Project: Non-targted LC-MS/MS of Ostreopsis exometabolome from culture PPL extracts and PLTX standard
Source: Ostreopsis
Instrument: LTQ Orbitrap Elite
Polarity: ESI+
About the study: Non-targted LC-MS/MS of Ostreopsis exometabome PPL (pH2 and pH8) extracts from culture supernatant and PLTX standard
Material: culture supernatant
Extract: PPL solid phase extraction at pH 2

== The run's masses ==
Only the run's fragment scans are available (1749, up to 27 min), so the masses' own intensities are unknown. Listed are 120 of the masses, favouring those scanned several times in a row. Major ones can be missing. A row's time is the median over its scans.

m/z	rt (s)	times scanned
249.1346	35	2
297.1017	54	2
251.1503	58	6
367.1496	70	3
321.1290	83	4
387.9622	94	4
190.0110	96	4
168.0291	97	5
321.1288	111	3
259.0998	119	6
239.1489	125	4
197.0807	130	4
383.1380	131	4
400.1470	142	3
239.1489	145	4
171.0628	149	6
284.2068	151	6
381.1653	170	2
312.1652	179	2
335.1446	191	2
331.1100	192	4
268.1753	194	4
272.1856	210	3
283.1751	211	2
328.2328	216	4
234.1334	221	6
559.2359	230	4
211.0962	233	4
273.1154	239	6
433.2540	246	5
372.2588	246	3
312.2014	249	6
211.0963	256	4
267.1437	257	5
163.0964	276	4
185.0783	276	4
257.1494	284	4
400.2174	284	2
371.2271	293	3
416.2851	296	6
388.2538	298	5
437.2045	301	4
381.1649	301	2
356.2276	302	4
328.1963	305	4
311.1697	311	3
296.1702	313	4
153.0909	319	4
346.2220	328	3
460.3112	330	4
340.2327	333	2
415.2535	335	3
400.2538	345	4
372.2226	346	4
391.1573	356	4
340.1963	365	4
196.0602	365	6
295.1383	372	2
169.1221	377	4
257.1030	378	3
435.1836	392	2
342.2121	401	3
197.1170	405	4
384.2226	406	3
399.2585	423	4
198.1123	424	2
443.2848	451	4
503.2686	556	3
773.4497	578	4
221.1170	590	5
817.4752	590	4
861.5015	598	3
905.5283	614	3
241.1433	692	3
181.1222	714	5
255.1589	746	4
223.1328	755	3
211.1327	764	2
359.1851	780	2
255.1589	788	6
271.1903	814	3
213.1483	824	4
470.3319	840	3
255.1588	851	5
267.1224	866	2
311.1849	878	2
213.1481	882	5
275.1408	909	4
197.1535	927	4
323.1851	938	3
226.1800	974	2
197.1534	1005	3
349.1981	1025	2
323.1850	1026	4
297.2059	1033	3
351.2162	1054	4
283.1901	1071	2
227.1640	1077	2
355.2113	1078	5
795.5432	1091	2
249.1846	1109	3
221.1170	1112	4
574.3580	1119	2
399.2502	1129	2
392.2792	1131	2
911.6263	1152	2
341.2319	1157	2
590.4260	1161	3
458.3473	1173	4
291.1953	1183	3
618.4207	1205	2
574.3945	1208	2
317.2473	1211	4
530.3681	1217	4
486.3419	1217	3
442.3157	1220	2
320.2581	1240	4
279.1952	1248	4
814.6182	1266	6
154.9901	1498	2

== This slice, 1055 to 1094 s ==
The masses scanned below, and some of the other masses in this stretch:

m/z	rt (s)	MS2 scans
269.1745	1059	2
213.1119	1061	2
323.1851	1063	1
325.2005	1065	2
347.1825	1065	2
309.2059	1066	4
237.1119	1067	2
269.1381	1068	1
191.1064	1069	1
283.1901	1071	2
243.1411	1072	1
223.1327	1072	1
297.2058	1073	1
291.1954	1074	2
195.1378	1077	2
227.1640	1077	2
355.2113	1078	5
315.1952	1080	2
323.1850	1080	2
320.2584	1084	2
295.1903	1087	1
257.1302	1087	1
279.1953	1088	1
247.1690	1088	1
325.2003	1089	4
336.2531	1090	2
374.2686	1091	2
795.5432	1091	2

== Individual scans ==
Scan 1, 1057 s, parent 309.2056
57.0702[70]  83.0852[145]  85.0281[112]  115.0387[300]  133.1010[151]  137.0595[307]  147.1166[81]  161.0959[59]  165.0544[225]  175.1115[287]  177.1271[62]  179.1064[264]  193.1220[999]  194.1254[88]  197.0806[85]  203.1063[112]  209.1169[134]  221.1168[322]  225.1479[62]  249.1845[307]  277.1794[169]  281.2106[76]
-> Ion formula C18H29O4+; adduct and structure open. (p = 1.00).
Peak formulas, by exact mass: 281.2106 C17H29O3+ loss of CO; 277.1794 C17H25O3+ loss of CH4O; 249.1845 C16H25O2+ loss of C2H4O2; 225.1479 C13H21O3+ loss of C5H8O; 221.1168 C13H17O3+ loss of C5H12O; 209.1169 C12H17O3+; 197.0806 C10H13O4+; 193.1220 C12H17O2+; 179.1064 C11H15O2+; 177.1271 C12H17O+; 175.1115 C12H15O+; 165.0544 C9H9O3+; 161.0959 C11H13O+; 147.1166 C11H15+; 137.0595 C8H9O2+; 133.1010 C10H13+; 115.0387 C5H7O3+; 85.0281 C4H5O2+; 83.0852 C6H11+; 57.0702 C4H9+

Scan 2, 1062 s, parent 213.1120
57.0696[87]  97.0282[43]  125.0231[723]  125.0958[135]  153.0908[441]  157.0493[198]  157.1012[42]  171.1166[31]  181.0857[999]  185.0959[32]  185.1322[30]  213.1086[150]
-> Ion formula C11H17O4+; adduct and structure open. (p = 0.99).
Peak formulas, by exact mass: 181.0857 C10H13O3+ loss of CH4O; 157.0493 C7H9O4+ loss of C4H8; 153.0908 C9H13O2+ loss of C2H4O2; 125.0958 C8H13O+ loss of C3H4O3; 125.0231 C6H5O3+ loss of C5H12O; 97.0282 C5H5O2+; 57.0696 C4H9+

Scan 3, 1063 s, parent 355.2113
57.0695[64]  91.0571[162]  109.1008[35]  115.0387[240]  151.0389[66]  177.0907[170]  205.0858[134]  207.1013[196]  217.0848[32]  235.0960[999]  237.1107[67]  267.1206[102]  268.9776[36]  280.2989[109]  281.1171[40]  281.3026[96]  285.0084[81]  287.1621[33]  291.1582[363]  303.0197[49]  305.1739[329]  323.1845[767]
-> Likely formula C19H30O6 ([M+H]+, ion C19H31O6+). (p = 0.93).
Peak formulas, by exact mass: 323.1845 C18H27O5+ loss of CH4O; 305.1739 C18H25O4+; 291.1582 C17H23O4+; 237.1107 C13H17O4+; 207.1013 C12H15O3+; 177.0907 C11H13O2+; 151.0389 C8H7O3+; 115.0387 C5H7O3+; 57.0695 C4H9+

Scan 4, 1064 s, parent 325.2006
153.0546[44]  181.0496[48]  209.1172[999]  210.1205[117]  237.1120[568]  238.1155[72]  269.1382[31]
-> Likely formula C18H28O5 ([M+H]+, ion C18H29O5+). (p = 0.82).
Peak formulas, by exact mass: 237.1120 C13H17O4+ loss of C5H12O; 209.1172 C12H17O3+; 181.0496 C9H9O4+; 153.0546 C8H9O3+

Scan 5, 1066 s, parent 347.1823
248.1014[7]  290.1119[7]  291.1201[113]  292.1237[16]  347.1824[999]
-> Best ion formula, uncertain: C18H28NaO5+. (p = 0.72).
Peak formulas, by exact mass: 347.1824 C18H28NaO5+ (precursor); 291.1201 C14H20NaO5+ loss of C4H8

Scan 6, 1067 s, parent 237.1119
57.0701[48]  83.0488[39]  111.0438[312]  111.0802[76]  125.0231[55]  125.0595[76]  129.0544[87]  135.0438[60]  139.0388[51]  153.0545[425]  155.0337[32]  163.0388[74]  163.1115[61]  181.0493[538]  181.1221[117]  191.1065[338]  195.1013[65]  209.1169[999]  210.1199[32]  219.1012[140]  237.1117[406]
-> Ion formula C13H17O4+; adduct and structure open. (p = 0.99).
Peak formulas, by exact mass: 237.1117 C13H17O4+ (precursor); 219.1012 C13H15O3+ loss of H2O; 209.1169 C12H17O3+ loss of CO; 195.1013 C11H15O3+ loss of C2H2O; 191.1065 C12H15O2+ loss of CH2O2; 181.1221 C11H17O2+ loss of C2O2; 181.0493 C9H9O4+ loss of C4H8; 163.1115 C11H15O+ loss of C2H2O3; 163.0388 C9H7O3+ loss of C4H10O; 153.0545 C8H9O3+ loss of C5H8O; 139.0388 C7H7O3+ loss of C6H10O; 135.0438 C8H7O2+; 129.0544 C6H9O3+; 125.0595 C7H9O2+; 125.0231 C6H5O3+; 111.0802 C7H11O+; 111.0438 C6H7O2+; 57.0701 C4H9+

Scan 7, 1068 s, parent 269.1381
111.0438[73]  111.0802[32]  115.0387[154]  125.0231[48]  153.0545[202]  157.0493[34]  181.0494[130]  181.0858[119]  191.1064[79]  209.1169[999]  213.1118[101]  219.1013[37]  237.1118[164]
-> Ion formula C14H21O5+; adduct and structure open. (p = 1.00).
Peak formulas, by exact mass: 237.1118 C13H17O4+ loss of CH4O; 213.1118 C11H17O4+ loss of C3H4O; 209.1169 C12H17O3+ loss of C2H4O2; 191.1064 C12H15O2+ loss of C2H6O3; 181.0858 C10H13O3+ loss of C4H8O2; 181.0494 C9H9O4+ loss of C5H12O; 153.0545 C8H9O3+; 125.0231 C6H5O3+; 115.0387 C5H7O3+; 111.0438 C6H7O2+

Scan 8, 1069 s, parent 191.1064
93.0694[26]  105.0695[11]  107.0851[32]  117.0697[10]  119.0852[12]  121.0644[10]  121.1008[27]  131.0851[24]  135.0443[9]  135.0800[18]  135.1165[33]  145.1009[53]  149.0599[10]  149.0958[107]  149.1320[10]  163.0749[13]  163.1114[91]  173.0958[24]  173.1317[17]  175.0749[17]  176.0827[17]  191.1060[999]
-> Ion formula C12H15O2+; adduct and structure open. (p = 1.00).
Peak formulas, by exact mass: 191.1060 C12H15O2+ (precursor); 176.0827 C11H12O2+•; 175.0749 C11H11O2+ loss of CH4; 173.0958 C12H13O+ loss of H2O; 163.1114 C11H15O+ loss of CO; 163.0749 C10H11O2+ loss of C2H4; 149.0958 C10H13O+ loss of C2H2O; 149.0599 C9H9O2+ loss of C3H6; 145.1009 C11H13+ loss of CH2O2; 135.1165 C10H15+ loss of C2O2; 135.0800 C9H11O+ loss of C3H4O; 135.0443 C8H7O2+ loss of C4H8; 131.0851 C10H11+ loss of C2H4O2; 121.1008 C9H13+ loss of C3H2O2; 121.0644 C8H9O+ loss of C4H6O; 119.0852 C9H11+ loss of C3H4O2; 117.0697 C9H9+ loss of C3H6O2; 107.0851 C8H11+ loss of C4H4O2; 105.0695 C8H9+ loss of C4H6O2; 93.0694 C7H9+ loss of C5H6O2

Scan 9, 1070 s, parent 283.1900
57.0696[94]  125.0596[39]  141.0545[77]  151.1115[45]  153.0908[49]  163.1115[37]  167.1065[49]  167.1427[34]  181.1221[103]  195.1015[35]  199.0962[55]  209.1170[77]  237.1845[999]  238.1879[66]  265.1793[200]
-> Likely formula C16H26O4 ([M+H]+, ion C16H27O4+). (p = 0.99).
Peak formulas, by exact mass: 265.1793 C16H25O3+ loss of H2O; 237.1845 C15H25O2+ loss of CH2O2; 209.1170 C12H17O3+ loss of C4H10O; 199.0962 C10H15O4+ loss of C6H12; 181.1221 C11H17O2+; 167.1065 C10H15O2+; 153.0908 C9H13O2+; 151.1115 C10H15O+; 141.0545 C7H9O3+; 57.0696 C4H9+

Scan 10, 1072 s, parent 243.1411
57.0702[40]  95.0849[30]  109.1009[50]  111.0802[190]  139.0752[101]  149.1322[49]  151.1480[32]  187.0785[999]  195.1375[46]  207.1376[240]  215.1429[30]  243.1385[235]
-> Likely formula C13H22O2S ([M+H]+, ion C13H23O2S+). (p = 0.71).
Peak formulas, by exact mass: 243.1385 C13H23O2S+ (precursor); 207.1376 C13H19O2+; 195.1375 C12H19O2+ loss of CH4S; 187.0785 C9H15O2S+ loss of C4H8; 149.1322 C11H17+ loss of C2H6O2S; 139.0752 C8H11O2+; 111.0802 C7H11O+; 109.1009 C8H13+

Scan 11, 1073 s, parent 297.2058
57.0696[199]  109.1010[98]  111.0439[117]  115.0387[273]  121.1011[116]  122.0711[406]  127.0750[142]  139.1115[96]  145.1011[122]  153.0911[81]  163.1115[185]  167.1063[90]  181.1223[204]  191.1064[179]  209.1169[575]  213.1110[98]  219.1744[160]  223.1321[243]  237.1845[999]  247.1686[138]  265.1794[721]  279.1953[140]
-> Ion formula C17H29O4+; adduct and structure open. (p = 0.95).
Peak formulas, by exact mass: 279.1953 C17H27O3+ loss of H2O; 265.1794 C16H25O3+ loss of CH4O; 247.1686 C16H23O2+; 237.1845 C15H25O2+ loss of C2H4O2; 223.1321 C13H19O3+ loss of C4H10O; 219.1744 C15H23O+ loss of C2H6O3; 213.1110 C11H17O4+ loss of C6H12; 209.1169 C12H17O3+ loss of C5H12O; 181.1223 C11H17O2+; 167.1063 C10H15O2+; 163.1115 C11H15O+; 153.0911 C9H13O2+; 145.1011 C11H13+; 139.1115 C9H15O+; 127.0750 C7H11O2+; 121.1011 C9H13+; 115.0387 C5H7O3+; 111.0439 C6H7O2+; 109.1010 C8H13+; 57.0696 C4H9+

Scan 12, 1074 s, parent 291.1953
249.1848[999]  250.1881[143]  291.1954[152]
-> Ion formula C18H27O3+; adduct and structure open. (p = 1.00).
Peak formulas, by exact mass: 291.1954 C18H27O3+ (precursor); 249.1848 C16H25O2+ loss of C2H2O

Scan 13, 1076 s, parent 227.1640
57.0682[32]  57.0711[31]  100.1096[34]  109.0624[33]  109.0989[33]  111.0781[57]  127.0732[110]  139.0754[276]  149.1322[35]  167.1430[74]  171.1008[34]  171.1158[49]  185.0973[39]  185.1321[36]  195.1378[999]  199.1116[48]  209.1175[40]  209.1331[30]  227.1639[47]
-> Likely formula C13H22O3 ([M+H]+, ion C13H23O3+). (p = 0.92).
Ranked candidates for C13H22O3 [M+H]+: Methyl dihydrojasmonate, CCCCCC1C(=O)CCC1CC(=O)OC, p=9%; something else, p=91%
Peak formulas, by exact mass: 227.1639 C13H23O3+ (precursor); 195.1378 C12H19O2+ loss of CH4O; 167.1430 C11H19O+ loss of C2H4O2; 139.0754 C8H11O2+ loss of C5H12O

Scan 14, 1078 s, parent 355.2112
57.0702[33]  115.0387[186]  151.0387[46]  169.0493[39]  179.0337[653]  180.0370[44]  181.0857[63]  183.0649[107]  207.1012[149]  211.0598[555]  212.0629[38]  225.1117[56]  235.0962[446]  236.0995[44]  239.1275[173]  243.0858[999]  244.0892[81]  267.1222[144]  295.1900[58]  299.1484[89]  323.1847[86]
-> Likely formula C19H30O6 ([M+H]+, ion C19H31O6+). (p = 0.98).
Peak formulas, by exact mass: 323.1847 C18H27O5+ loss of CH4O; 299.1484 C15H23O6+ loss of C4H8; 295.1900 C17H27O4+ loss of C2H4O2; 267.1222 C14H19O5+ loss of C5H12O; 243.0858 C11H15O6+; 239.1275 C13H19O4+; 225.1117 C12H17O4+; 211.0598 C10H11O5+; 207.1012 C12H15O3+; 183.0649 C9H11O4+; 181.0857 C10H13O3+; 179.0337 C9H7O4+; 151.0387 C8H7O3+; 115.0387 C5H7O3+

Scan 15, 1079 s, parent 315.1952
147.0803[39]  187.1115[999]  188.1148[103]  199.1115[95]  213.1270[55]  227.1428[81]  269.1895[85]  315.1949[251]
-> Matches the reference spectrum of 1,4a-dimethyl-9-oxo-7-propan-2-yl-3,4,10,10a-tetrahydro-2H-phenanthrene-1-carboxylic acid. Formula C20H26O3, ion [M+H]+, structure CC(C)c1ccc2c(c1)C(=O)CC1C(C)(C(=O)O)CCCC21C.
Peak formulas, by exact mass: 315.1949 C20H27O3+ (precursor); 269.1895 C19H25O+ loss of CH2O2; 227.1428 C16H19O+ loss of C4H8O2; 213.1270 C15H17O+; 199.1115 C14H15O+; 187.1115 C13H15O+; 147.0803 C10H11O+

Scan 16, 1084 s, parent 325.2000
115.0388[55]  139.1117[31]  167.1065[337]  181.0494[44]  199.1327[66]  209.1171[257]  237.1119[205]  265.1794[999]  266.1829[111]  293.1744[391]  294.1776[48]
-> Likely formula C18H28O5 ([M+H]+, ion C18H29O5+). (p = 0.92).
Peak formulas, by exact mass: 293.1744 C17H25O4+ loss of CH4O; 265.1794 C16H25O3+ loss of C2H4O2; 237.1119 C13H17O4+ loss of C5H12O; 209.1171 C12H17O3+; 199.1327 C11H19O3+; 181.0494 C9H9O4+; 167.1065 C10H15O2+; 115.0388 C5H7O3+

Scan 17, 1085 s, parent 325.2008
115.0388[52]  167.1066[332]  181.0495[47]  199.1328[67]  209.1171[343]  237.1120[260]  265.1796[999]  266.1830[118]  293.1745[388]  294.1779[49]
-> Likely formula C18H28O5 ([M+H]+, ion C18H29O5+). (p = 0.91).
Peak formulas, by exact mass: 293.1745 C17H25O4+ loss of CH4O; 265.1796 C16H25O3+ loss of C2H4O2; 237.1120 C13H17O4+ loss of C5H12O; 209.1171 C12H17O3+; 199.1328 C11H19O3+; 181.0495 C9H9O4+; 167.1066 C10H15O2+; 115.0388 C5H7O3+

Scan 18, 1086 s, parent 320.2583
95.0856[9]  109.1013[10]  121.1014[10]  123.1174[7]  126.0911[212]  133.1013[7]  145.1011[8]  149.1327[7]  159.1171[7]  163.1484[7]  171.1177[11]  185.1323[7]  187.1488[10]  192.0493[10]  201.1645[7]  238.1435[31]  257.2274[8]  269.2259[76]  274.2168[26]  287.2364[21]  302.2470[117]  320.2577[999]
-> Likely formula C20H33NO2 ([M+H]+, ion C20H34NO2+). (p = 0.79).
Ranked candidates for C20H33NO2 [M+H]+: 17alpha-Methyl-androstan-3-hydroxyimine-17beta-ol, CC12CCC(=NO)CC1CCC1C2CCC2(C)C1CCC2(C)O, p=9%; CC1(O)CCC2(C)C(CCC3C4CCC(=NO)C4(C)CCC32)C1, p=4%; CC1CC2N(C)C(=O)CCC2(C)C2CCC3(C)CC(O)CC3C12, p=3%; something else, p=84%
Peak formulas, by exact mass: 320.2577 C20H34NO2+ (precursor); 302.2470 C20H32NO+ loss of H2O; 274.2168 C18H28NO+ loss of C2H6O; 126.0911 C7H12NO+; 121.1014 C9H13+; 109.1013 C8H13+; 95.0856 C7H11+

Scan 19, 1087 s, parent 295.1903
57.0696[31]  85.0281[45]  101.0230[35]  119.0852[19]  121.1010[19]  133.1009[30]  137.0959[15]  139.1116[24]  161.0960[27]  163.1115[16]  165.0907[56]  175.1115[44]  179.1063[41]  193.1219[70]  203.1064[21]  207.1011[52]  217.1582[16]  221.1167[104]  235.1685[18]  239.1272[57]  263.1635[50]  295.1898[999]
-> Likely formula C17H26O4 ([M+H]+, ion C17H27O4+). (p = 0.83).
Peak formulas, by exact mass: 295.1898 C17H27O4+ (precursor); 263.1635 C16H23O3+ loss of CH4O; 239.1272 C13H19O4+ loss of C4H8; 235.1685 C15H23O2+ loss of C2H4O2; 221.1167 C13H17O3+ loss of C4H10O; 217.1582 C15H21O+ loss of C2H6O3; 207.1011 C12H15O3+ loss of C5H12O; 193.1219 C12H17O2+; 179.1063 C11H15O2+; 175.1115 C12H15O+; 165.0907 C10H13O2+; 163.1115 C11H15O+; 161.0960 C11H13O+; 139.1116 C9H15O+; 137.0959 C9H13O+; 133.1009 C10H13+; 121.1010 C9H13+; 119.0852 C9H11+; 101.0230 C4H5O3+; 85.0281 C4H5O2+; 57.0696 C4H9+

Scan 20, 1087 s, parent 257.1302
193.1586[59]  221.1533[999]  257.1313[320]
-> Likely formula C14H21ClO2 ([M+H]+, ion C14H22ClO2+). (p = 0.78).
Peak formulas, by exact mass: 257.1313 C14H22ClO2+ (precursor); 221.1533 C14H21O2+ loss of HCl; 193.1586 C13H21O+ loss of CHClO

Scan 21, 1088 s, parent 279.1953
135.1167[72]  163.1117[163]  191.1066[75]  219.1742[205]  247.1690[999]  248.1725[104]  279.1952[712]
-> Ion formula C17H27O3+; adduct and structure open. (p = 0.99).
Peak formulas, by exact mass: 279.1952 C17H27O3+ (precursor); 247.1690 C16H23O2+ loss of CH4O; 219.1742 C15H23O+ loss of C2H4O2; 191.1066 C12H15O2+ loss of C5H12O; 163.1117 C11H15O+; 135.1167 C10H15+

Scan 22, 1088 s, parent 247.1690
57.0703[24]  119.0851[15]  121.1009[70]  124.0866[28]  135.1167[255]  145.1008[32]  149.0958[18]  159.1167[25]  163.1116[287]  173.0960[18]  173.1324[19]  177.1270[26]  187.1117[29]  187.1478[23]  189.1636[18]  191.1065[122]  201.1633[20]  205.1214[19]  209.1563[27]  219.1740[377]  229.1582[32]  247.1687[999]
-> Ion formula C16H23O2+; adduct and structure open. (p = 1.00).
Peak formulas, by exact mass: 247.1687 C16H23O2+ (precursor); 229.1582 C16H21O+ loss of H2O; 219.1740 C15H23O+ loss of CO; 205.1214 C13H17O2+ loss of C3H6; 201.1633 C15H21+ loss of CH2O2; 191.1065 C12H15O2+ loss of C4H8; 189.1636 C14H21+ loss of C2H2O2; 187.1478 C14H19+ loss of C2H4O2; 187.1117 C13H15O+ loss of C3H8O; 177.1270 C12H17O+ loss of C4H6O; 173.1324 C13H17+ loss of C3H6O2; 173.0960 C12H13O+ loss of C4H10O; 163.1116 C11H15O+ loss of C5H8O; 159.1167 C12H15+ loss of C4H8O2; 149.0958 C10H13O+ loss of C6H10O; 145.1008 C11H13+; 135.1167 C10H15+; 121.1009 C9H13+; 57.0703 C4H9+

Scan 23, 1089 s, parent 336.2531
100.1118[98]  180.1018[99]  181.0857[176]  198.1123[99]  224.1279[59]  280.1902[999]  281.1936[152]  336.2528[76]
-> Likely formula C20H33NO3 ([M+H]+, ion C20H34NO3+). (p = 0.97).
Peak formulas, by exact mass: 336.2528 C20H34NO3+ (precursor); 280.1902 C16H26NO3+ loss of C4H8; 224.1279 C12H18NO3+; 198.1123 C10H16NO3+; 181.0857 C10H13O3+; 180.1018 C10H14NO2+; 100.1118 C6H14N+

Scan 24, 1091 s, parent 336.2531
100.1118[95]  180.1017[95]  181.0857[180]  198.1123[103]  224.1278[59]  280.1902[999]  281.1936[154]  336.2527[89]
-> Likely formula C20H33NO3 ([M+H]+, ion C20H34NO3+). (p = 0.97).
Peak formulas, by exact mass: 336.2527 C20H34NO3+ (precursor); 280.1902 C16H26NO3+ loss of C4H8; 224.1278 C12H18NO3+; 198.1123 C10H16NO3+; 181.0857 C10H13O3+; 180.1017 C10H14NO2+; 100.1118 C6H14N+

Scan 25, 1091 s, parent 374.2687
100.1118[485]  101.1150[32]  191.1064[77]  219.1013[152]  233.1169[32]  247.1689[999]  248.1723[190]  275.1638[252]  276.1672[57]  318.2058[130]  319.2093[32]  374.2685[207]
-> Likely formula C23H35NO3 ([M+H]+, ion C23H36NO3+). (p = 0.88).
Peak formulas, by exact mass: 374.2685 C23H36NO3+ (precursor); 318.2058 C19H28NO3+ loss of C4H8; 275.1638 C17H23O3+ loss of C6H13N; 247.1689 C16H23O2+; 219.1013 C13H15O3+; 191.1064 C12H15O2+; 100.1118 C6H14N+

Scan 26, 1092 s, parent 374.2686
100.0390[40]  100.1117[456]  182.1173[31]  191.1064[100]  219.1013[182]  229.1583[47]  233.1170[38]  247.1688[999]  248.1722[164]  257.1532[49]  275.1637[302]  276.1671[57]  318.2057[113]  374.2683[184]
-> Likely formula C23H35NO3 ([M+H]+, ion C23H36NO3+). (p = 0.88).
Peak formulas, by exact mass: 374.2683 C23H36NO3+ (precursor); 318.2057 C19H28NO3+ loss of C4H8; 275.1637 C17H23O3+ loss of C6H13N; 257.1532 C17H21O2+; 247.1688 C16H23O2+; 229.1583 C16H21O+; 219.1013 C13H15O3+; 191.1064 C12H15O2+; 100.1117 C6H14N+

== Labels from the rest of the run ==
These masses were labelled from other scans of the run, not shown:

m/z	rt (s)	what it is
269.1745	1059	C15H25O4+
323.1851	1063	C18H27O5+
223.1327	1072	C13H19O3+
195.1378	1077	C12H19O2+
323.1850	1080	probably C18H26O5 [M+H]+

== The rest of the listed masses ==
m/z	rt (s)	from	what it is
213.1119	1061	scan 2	C11H17O4+
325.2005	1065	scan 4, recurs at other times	probably C18H28O5 [M+H]+ (perhaps background, or a peak's tail)
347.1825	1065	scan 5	tentatively C18H28NaO5+
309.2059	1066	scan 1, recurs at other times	C18H29O4+ (perhaps background, or a peak's tail)
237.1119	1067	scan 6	C13H17O4+
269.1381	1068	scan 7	C14H21O5+
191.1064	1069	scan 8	C12H15O2+
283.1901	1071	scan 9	probably C16H26O4 [M+H]+
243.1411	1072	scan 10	probably C13H22O2S [M+H]+
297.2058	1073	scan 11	C17H29O4+
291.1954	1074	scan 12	C18H27O3+
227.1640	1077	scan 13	probably C13H22O3 [M+H]+
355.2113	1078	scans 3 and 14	probably C19H30O6 [M+H]+
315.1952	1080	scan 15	putatively 1,4a-dimethyl-9-oxo-7-propan-2-yl-3,4,10,10a-tetrahydro-2H-phenanthrene-1-carboxylic acid, C20H26O3 [M+H]+
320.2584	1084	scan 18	probably C20H33NO2 [M+H]+
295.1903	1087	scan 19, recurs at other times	probably C17H26O4 [M+H]+ (perhaps background, or a peak's tail)
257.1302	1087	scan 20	probably C14H21ClO2 [M+H]+
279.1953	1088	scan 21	C17H27O3+
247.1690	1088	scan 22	C16H23O2+
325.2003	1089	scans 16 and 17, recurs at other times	probably C18H28O5 [M+H]+ (perhaps background, or a peak's tail)
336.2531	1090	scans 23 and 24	probably C20H33NO3 [M+H]+
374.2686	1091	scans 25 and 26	probably C23H35NO3 [M+H]+
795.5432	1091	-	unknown